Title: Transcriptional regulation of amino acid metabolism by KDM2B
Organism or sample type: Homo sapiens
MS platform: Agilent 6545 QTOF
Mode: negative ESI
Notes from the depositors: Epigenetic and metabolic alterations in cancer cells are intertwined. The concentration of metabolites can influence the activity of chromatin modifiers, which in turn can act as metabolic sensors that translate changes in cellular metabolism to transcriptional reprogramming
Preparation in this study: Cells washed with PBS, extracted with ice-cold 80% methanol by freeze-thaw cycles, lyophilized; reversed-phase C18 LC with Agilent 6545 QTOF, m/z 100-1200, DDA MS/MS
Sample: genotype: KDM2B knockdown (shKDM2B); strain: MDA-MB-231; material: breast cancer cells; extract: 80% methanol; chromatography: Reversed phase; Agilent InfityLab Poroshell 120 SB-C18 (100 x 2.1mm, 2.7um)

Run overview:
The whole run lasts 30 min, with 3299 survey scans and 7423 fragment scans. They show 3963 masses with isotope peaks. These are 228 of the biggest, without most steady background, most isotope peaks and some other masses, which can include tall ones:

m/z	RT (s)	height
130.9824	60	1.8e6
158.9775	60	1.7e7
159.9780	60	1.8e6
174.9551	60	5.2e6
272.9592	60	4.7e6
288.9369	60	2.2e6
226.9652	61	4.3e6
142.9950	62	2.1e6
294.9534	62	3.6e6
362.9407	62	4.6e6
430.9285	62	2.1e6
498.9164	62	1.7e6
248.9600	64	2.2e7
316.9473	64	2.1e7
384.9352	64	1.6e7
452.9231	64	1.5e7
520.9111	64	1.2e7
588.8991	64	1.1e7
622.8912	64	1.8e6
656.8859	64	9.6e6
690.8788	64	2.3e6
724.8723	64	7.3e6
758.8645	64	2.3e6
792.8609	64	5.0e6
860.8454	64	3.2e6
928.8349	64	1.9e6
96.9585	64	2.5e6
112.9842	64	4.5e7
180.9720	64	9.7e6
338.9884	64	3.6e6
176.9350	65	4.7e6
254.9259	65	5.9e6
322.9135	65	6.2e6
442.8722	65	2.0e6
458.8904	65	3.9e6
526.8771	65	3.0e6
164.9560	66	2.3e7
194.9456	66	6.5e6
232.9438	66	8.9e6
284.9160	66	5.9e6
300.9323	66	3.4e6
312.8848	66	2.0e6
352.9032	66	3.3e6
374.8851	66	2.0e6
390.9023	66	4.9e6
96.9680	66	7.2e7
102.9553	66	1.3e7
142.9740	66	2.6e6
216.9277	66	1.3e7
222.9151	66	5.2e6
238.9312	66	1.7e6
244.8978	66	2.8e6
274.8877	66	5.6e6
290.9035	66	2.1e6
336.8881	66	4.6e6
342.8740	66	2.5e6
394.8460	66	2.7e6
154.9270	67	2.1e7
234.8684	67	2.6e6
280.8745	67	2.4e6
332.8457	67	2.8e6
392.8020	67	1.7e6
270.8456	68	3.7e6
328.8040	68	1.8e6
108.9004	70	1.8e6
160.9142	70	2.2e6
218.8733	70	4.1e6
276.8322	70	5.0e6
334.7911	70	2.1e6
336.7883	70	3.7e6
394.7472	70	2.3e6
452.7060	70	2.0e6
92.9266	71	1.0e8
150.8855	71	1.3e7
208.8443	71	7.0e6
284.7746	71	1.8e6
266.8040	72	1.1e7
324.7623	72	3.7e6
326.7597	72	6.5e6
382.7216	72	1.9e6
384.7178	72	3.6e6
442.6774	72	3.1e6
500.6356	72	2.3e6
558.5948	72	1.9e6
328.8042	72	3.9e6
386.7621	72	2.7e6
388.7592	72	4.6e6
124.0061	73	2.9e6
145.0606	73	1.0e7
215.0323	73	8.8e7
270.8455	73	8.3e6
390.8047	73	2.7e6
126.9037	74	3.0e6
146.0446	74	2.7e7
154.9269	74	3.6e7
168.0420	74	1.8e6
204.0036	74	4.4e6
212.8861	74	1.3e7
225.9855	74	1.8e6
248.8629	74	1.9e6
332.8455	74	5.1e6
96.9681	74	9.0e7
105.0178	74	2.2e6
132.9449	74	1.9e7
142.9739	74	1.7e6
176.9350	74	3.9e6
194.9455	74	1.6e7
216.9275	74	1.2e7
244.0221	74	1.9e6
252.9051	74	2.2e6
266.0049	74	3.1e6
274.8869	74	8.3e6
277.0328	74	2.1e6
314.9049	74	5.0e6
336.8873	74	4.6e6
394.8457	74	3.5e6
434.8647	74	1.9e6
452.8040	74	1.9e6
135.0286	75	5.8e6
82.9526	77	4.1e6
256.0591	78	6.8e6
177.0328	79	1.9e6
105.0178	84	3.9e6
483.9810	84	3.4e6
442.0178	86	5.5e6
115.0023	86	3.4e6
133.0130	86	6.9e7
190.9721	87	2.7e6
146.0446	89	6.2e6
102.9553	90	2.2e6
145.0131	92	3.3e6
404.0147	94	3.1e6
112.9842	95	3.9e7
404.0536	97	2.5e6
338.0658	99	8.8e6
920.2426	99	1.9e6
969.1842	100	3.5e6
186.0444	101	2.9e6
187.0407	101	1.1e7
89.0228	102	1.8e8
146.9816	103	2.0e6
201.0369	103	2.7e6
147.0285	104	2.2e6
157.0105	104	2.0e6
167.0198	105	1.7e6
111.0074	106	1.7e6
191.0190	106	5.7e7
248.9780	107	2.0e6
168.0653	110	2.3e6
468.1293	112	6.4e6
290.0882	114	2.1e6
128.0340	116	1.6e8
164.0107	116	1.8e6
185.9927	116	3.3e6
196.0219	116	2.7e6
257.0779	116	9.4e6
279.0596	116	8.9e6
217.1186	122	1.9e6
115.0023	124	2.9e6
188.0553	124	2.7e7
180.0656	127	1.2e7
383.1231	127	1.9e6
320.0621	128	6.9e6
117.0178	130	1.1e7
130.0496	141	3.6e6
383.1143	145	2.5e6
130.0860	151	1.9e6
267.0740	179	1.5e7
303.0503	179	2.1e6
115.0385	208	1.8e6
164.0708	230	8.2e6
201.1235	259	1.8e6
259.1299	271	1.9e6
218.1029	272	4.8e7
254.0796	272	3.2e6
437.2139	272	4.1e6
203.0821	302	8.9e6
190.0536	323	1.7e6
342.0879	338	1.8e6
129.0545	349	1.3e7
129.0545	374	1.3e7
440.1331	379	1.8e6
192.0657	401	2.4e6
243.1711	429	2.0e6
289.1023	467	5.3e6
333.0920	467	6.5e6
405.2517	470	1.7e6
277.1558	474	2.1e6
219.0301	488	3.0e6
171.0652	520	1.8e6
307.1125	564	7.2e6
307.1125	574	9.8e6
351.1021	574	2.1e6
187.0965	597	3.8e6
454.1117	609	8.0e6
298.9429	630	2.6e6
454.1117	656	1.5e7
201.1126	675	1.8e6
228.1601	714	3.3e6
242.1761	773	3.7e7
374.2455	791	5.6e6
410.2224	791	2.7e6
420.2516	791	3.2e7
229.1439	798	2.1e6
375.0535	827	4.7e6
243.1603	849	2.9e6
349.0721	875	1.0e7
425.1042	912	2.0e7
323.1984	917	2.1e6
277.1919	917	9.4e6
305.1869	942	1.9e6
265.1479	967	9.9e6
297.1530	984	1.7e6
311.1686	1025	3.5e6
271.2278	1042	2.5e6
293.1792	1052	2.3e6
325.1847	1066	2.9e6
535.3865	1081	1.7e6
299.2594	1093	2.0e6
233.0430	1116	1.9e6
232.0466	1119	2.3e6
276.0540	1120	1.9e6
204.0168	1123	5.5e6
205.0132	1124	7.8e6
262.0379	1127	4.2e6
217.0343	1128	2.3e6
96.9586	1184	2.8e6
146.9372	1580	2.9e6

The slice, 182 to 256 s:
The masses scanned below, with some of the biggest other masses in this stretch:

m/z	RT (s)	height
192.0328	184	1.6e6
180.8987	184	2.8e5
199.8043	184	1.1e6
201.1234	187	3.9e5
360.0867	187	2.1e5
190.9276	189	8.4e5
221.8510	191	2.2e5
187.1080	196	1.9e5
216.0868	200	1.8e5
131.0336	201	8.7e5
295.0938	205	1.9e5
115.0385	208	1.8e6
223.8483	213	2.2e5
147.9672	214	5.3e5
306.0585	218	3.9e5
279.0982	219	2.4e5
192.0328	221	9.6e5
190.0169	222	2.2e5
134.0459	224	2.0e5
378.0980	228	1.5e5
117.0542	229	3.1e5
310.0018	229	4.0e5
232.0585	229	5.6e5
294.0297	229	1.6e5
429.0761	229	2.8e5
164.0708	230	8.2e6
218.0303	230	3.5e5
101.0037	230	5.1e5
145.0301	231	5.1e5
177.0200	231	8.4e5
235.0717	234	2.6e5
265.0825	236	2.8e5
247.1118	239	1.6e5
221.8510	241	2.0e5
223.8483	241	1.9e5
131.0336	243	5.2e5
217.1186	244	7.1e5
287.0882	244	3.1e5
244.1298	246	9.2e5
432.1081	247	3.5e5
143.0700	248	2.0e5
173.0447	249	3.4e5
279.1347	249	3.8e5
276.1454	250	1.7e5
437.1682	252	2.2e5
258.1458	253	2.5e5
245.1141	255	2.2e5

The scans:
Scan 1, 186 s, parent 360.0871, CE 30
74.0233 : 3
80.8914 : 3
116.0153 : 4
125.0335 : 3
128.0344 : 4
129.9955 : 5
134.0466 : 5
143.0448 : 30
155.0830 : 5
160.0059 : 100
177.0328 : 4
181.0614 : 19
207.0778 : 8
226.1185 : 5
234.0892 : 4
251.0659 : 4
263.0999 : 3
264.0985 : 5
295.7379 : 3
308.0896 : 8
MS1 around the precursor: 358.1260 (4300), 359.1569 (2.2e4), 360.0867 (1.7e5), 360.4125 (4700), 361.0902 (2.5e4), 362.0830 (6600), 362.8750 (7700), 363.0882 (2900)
Ion formula probably C13H18N3O7S-.
Structure candidates for C13H19N3O7S [M-H]-, most likely first: 0.26 O=C(O)CNC(=O)C1CSCCC(=O)NC(C(=O)O)CCC(=O)N1; 0.08 C=CC(=O)NC(CCC(=O)NC(CS)C(=O)NCC(=O)O)C(=O)O (in silico); 0.66 something else
Peaks: 129.9955: C4H4NO2S-; 143.0448: C5H7N2O3-; 160.0059: C5H6NO3S-; 226.1185: C10H16N3O3-

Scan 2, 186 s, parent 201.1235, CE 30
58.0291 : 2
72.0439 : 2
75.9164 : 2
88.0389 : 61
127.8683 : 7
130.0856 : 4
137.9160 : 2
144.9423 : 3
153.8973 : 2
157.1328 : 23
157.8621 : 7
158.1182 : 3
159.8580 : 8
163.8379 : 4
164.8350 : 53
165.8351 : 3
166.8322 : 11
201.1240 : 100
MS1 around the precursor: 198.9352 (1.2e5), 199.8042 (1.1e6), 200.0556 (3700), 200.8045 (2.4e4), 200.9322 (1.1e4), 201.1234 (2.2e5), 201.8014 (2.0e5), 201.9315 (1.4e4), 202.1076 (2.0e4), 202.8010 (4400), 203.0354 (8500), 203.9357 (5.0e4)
Losses from the precursor: CO2 to 157.1328. No confident formula. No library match. The spectrum may be mixed.

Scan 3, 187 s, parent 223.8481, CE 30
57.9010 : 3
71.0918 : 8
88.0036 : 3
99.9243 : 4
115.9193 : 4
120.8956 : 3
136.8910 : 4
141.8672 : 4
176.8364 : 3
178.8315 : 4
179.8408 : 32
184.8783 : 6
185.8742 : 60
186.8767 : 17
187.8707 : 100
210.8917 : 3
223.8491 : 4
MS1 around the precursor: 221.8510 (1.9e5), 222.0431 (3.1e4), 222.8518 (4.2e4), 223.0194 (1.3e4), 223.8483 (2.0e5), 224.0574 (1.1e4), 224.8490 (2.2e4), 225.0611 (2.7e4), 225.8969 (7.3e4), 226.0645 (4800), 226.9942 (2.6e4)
Likely inorganic or metal-containing ion.

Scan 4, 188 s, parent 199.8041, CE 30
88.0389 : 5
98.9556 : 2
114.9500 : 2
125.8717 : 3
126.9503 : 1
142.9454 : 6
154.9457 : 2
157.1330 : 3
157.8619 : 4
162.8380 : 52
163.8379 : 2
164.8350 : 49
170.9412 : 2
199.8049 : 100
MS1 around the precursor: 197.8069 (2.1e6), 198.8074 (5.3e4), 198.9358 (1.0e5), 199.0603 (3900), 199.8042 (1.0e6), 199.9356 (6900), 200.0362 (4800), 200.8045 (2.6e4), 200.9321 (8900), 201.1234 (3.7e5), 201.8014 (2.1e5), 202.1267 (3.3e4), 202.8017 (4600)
Likely inorganic or metal-containing ion.

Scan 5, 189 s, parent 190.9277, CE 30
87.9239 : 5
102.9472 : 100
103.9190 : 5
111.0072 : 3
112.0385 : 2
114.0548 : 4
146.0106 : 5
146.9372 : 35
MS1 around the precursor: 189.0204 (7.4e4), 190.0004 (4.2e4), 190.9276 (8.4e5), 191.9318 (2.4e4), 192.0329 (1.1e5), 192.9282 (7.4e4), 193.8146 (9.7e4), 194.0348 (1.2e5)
Likely inorganic or metal-containing ion.

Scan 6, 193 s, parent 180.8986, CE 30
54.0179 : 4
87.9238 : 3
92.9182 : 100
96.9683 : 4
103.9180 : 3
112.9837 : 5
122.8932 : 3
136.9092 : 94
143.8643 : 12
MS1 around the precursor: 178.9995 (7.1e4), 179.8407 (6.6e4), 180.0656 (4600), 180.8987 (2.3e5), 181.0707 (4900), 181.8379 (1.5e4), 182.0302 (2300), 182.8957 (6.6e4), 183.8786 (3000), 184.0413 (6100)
Likely inorganic or metal-containing ion.

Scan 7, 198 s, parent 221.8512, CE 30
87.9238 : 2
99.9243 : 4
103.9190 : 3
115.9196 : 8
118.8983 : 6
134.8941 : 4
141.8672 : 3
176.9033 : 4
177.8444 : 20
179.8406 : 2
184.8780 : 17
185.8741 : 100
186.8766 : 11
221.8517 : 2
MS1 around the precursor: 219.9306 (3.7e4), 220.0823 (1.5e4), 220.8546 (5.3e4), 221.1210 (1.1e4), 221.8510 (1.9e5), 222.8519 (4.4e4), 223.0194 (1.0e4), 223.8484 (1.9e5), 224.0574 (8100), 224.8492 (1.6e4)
Likely inorganic or metal-containing ion.

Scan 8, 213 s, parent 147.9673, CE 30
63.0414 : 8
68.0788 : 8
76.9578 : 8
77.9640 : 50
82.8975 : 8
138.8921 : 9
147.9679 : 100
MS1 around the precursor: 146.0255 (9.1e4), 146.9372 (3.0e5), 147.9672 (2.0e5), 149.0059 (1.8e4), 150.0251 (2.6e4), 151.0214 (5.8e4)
Likely inorganic or metal-containing ion.

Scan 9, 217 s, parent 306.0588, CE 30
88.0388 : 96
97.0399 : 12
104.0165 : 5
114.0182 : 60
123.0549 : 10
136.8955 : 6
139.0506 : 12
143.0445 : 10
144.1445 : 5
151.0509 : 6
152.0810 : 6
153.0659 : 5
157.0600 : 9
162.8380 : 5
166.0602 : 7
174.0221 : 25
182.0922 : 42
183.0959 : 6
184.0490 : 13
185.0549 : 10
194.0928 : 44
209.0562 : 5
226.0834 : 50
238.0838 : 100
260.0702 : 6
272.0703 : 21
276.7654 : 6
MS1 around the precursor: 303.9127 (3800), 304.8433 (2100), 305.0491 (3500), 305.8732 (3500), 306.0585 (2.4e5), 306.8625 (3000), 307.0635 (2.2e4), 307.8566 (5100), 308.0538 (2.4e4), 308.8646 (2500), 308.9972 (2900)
C10H16N3O4S2-; most likely C10H17N3O4S2 as [M-H]-. No structure assigned.
Peaks: 88.0388: C3H6NO2-; 97.0399: C4H5N2O-; 104.0165: C3H6NOS-; 114.0182: C4H4NO3-; 123.0549: C6H7N2O-; 139.0506: C6H7N2O2-; 143.0445: C5H7N2O3-; 151.0509: C7H7N2O2-; 152.0810: C7H10N3O-; 153.0659: C7H9N2O2-; 157.0600: C6H9N2O3-; 166.0602: C7H8N3O2-; 174.0221: C6H8NO3S-; 182.0922: C8H12N3O2-; 185.0549: C7H9N2O4-

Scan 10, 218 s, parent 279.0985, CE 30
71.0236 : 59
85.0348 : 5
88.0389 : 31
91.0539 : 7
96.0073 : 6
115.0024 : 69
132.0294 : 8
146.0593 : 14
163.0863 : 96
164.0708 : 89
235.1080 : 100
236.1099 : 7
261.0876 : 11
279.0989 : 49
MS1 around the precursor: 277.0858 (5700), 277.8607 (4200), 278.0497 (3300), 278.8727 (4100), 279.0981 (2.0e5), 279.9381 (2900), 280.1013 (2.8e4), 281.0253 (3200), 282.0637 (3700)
The ion is C13H15N2O5-. Likely class: Carboxylic acids and derivatives.
Peaks: 71.0236: C2H3N2O-; 88.0389: C3H6NO2-; 91.0539: C7H7-; 96.0073: C4H2NO2-; 115.0024: C4H3O4-; 132.0294: C4H6NO4-; 146.0593: C9H8NO-; 163.0863: C9H11N2O-; 164.0708: C9H10NO2-; 279.0989: precursor

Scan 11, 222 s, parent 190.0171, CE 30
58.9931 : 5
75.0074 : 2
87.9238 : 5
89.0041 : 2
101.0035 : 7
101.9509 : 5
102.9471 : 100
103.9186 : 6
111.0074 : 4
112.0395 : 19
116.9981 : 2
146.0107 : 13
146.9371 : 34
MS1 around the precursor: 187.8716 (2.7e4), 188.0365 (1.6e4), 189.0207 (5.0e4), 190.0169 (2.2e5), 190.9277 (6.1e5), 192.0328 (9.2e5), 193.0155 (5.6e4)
Likely iron adduct ion: FeC5H12NO3-.

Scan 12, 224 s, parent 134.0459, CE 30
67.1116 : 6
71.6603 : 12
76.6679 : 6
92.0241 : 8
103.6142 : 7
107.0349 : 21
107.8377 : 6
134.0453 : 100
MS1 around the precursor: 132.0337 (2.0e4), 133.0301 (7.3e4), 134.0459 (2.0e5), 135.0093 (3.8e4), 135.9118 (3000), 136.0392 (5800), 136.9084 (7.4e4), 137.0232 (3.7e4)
Ion formula probably C4H8NO4-. A better scan would help confirm this.

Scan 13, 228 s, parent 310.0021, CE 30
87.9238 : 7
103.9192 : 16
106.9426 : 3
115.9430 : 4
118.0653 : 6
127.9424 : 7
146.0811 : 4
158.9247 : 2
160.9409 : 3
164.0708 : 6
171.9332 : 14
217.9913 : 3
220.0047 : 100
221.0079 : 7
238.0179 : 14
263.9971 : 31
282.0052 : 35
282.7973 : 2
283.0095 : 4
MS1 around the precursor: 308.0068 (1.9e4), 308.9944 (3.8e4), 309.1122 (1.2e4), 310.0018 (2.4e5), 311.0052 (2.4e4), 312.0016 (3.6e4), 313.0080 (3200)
Losses from the precursor: CO to 282.0052. No confident formula. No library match.

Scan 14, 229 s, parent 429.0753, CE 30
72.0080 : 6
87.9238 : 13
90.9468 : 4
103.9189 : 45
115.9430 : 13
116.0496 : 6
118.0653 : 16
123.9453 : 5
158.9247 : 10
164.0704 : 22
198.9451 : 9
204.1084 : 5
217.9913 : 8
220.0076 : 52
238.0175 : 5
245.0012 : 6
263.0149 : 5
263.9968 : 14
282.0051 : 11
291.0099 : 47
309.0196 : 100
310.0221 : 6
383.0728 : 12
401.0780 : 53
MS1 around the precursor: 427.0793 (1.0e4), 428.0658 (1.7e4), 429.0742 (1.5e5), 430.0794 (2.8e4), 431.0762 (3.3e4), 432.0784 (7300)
Losses from the precursor: CO to 401.0780. No confident formula. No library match.

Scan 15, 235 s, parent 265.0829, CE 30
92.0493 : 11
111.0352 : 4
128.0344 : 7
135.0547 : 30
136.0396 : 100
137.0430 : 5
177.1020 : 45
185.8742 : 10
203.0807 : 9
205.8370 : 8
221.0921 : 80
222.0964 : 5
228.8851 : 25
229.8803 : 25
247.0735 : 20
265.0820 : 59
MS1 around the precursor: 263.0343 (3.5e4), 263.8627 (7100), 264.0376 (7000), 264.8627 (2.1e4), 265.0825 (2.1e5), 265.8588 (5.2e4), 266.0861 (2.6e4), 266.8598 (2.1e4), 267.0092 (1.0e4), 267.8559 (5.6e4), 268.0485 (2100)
[M-H]- of C12H14N2O5, probably Aminobenzoyl-glutamate, Nc1ccc(C(=O)NC(CCC(=O)O)C(=O)O)cc1. Likely class: Carboxylic acids and derivatives.
Structure candidates for C12H14N2O5 [M-H]-, most likely first: 0.90 Aminobenzoyl-glutamate, Nc1ccc(C(=O)NC(CCC(=O)O)C(=O)O)cc1; 0.05 2-[(3-aminobenzoyl)amino]pentanedioic acid, Nc1cccc(C(=O)NC(CCC(=O)O)C(=O)O)c1; 0.05 something else
Peaks: 92.0493: C6H6N- (piece *c1ccc(N)cc1); 128.0344: C5H6NO3-; 135.0547: C7H7N2O- (piece *NC(=O)c1ccc(N)cc1); 136.0396: C7H6NO2-; 177.1020: C10H13N2O- (loss of C2O4); 203.0807: C11H11N2O2- (loss of CH2O3); 221.0921: C11H13N2O3- (loss of CO2); 265.0820: precursor

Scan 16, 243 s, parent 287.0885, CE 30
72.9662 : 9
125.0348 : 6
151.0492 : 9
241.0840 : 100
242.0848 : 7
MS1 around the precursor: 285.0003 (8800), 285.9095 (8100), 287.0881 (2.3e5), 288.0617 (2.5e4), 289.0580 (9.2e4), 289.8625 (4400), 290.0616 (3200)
Ion formula probably C11H15N2O7-. A better scan would help confirm this.

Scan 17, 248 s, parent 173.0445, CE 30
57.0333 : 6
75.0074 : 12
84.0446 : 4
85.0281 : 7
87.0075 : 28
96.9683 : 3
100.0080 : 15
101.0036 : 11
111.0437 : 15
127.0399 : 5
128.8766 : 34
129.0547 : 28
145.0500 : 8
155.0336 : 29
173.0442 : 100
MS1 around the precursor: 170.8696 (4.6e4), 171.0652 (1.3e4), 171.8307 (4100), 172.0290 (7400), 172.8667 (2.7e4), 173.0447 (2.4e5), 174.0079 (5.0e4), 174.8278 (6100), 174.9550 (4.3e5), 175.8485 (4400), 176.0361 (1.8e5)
The ion is C7H9O5-.
Peaks: 57.0333: C3H5O-; 75.0074: C2H3O3- (loss of C5H6O2); 85.0281: C4H5O2- (loss of C3H4O3); 87.0075: C3H3O3- (loss of C4H6O2); 111.0437: C6H7O2- (loss of CH2O3); 127.0399: C6H7O3- (loss of CH2O2); 129.0547: C6H9O3- (loss of CO2); 145.0500: C6H9O4- (loss of CO); 155.0336: C7H7O4- (loss of H2O); 173.0442: precursor

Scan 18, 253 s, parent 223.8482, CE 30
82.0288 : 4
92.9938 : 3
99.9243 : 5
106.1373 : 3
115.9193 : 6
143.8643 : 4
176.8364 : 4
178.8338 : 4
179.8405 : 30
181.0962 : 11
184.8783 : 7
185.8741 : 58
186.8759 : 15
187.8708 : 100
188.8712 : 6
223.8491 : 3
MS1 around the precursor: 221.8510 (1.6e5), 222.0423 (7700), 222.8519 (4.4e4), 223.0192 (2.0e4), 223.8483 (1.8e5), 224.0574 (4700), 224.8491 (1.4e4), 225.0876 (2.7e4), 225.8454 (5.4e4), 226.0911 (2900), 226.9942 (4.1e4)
Likely inorganic or metal-containing ion.

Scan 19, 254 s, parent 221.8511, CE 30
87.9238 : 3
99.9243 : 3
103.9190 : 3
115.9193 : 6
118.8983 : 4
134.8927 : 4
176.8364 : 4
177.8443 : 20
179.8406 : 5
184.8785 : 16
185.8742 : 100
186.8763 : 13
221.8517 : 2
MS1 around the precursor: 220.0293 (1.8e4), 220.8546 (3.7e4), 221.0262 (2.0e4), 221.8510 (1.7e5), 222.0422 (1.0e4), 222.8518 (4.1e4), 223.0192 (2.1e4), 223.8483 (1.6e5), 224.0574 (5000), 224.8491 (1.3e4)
Likely inorganic or metal-containing ion.

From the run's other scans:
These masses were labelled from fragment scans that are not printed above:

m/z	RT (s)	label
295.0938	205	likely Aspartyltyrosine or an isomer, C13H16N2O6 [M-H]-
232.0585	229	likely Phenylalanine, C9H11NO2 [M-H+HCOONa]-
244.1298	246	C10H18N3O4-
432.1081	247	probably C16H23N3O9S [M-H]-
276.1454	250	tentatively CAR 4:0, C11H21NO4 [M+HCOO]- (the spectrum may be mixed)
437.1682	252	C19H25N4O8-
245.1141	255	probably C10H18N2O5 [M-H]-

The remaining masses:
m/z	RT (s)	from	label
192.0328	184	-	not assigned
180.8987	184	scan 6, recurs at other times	probably an inorganic or metal-containing ion (perhaps background, or a peak's tail)
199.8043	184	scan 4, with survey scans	probably an isotope peak of 197.8070
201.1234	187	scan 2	not assigned
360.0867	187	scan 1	tentatively C13H18N3O7S-
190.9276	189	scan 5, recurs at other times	probably an inorganic or metal-containing ion (perhaps background, or a peak's tail)
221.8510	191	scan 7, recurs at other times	probably an inorganic or metal-containing ion (perhaps background, or a peak's tail)
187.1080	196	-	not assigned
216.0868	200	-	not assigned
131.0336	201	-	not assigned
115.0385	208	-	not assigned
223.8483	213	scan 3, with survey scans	probably an isotope peak of 221.8510
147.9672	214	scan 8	probably an inorganic or metal-containing ion
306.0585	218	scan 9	probably C10H17N3O4S2 [M-H]-
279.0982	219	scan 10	C13H15N2O5-
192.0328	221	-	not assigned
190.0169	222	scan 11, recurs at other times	probably an iron adduct ion (perhaps background, or a peak's tail)
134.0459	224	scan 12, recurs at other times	tentatively C4H8NO4- (perhaps background, or a peak's tail)
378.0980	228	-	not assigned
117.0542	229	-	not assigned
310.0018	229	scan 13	not assigned
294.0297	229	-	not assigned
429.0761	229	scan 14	not assigned
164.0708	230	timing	probably [M-H]- of the molecule that gives 232.0585 (likely Phenylalanine)
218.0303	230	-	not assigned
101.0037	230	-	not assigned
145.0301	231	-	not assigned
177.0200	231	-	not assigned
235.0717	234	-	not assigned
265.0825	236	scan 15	likely Aminobenzoyl-glutamate, C12H14N2O5 [M-H]-
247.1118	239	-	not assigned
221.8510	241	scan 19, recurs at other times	probably an inorganic or metal-containing ion (perhaps background, or a peak's tail)
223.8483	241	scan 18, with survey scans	probably an isotope peak of 221.8510
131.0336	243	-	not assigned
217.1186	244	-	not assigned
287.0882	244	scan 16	tentatively C11H15N2O7-
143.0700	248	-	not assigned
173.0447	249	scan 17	C7H9O5-
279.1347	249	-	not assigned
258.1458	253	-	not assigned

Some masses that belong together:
- At 229 s, 2 masses probably come from one molecule, likely Phenylalanine (C9H11NO2): 232.0585 [M-H+HCOONa]- and 164.0708 [M-H]-.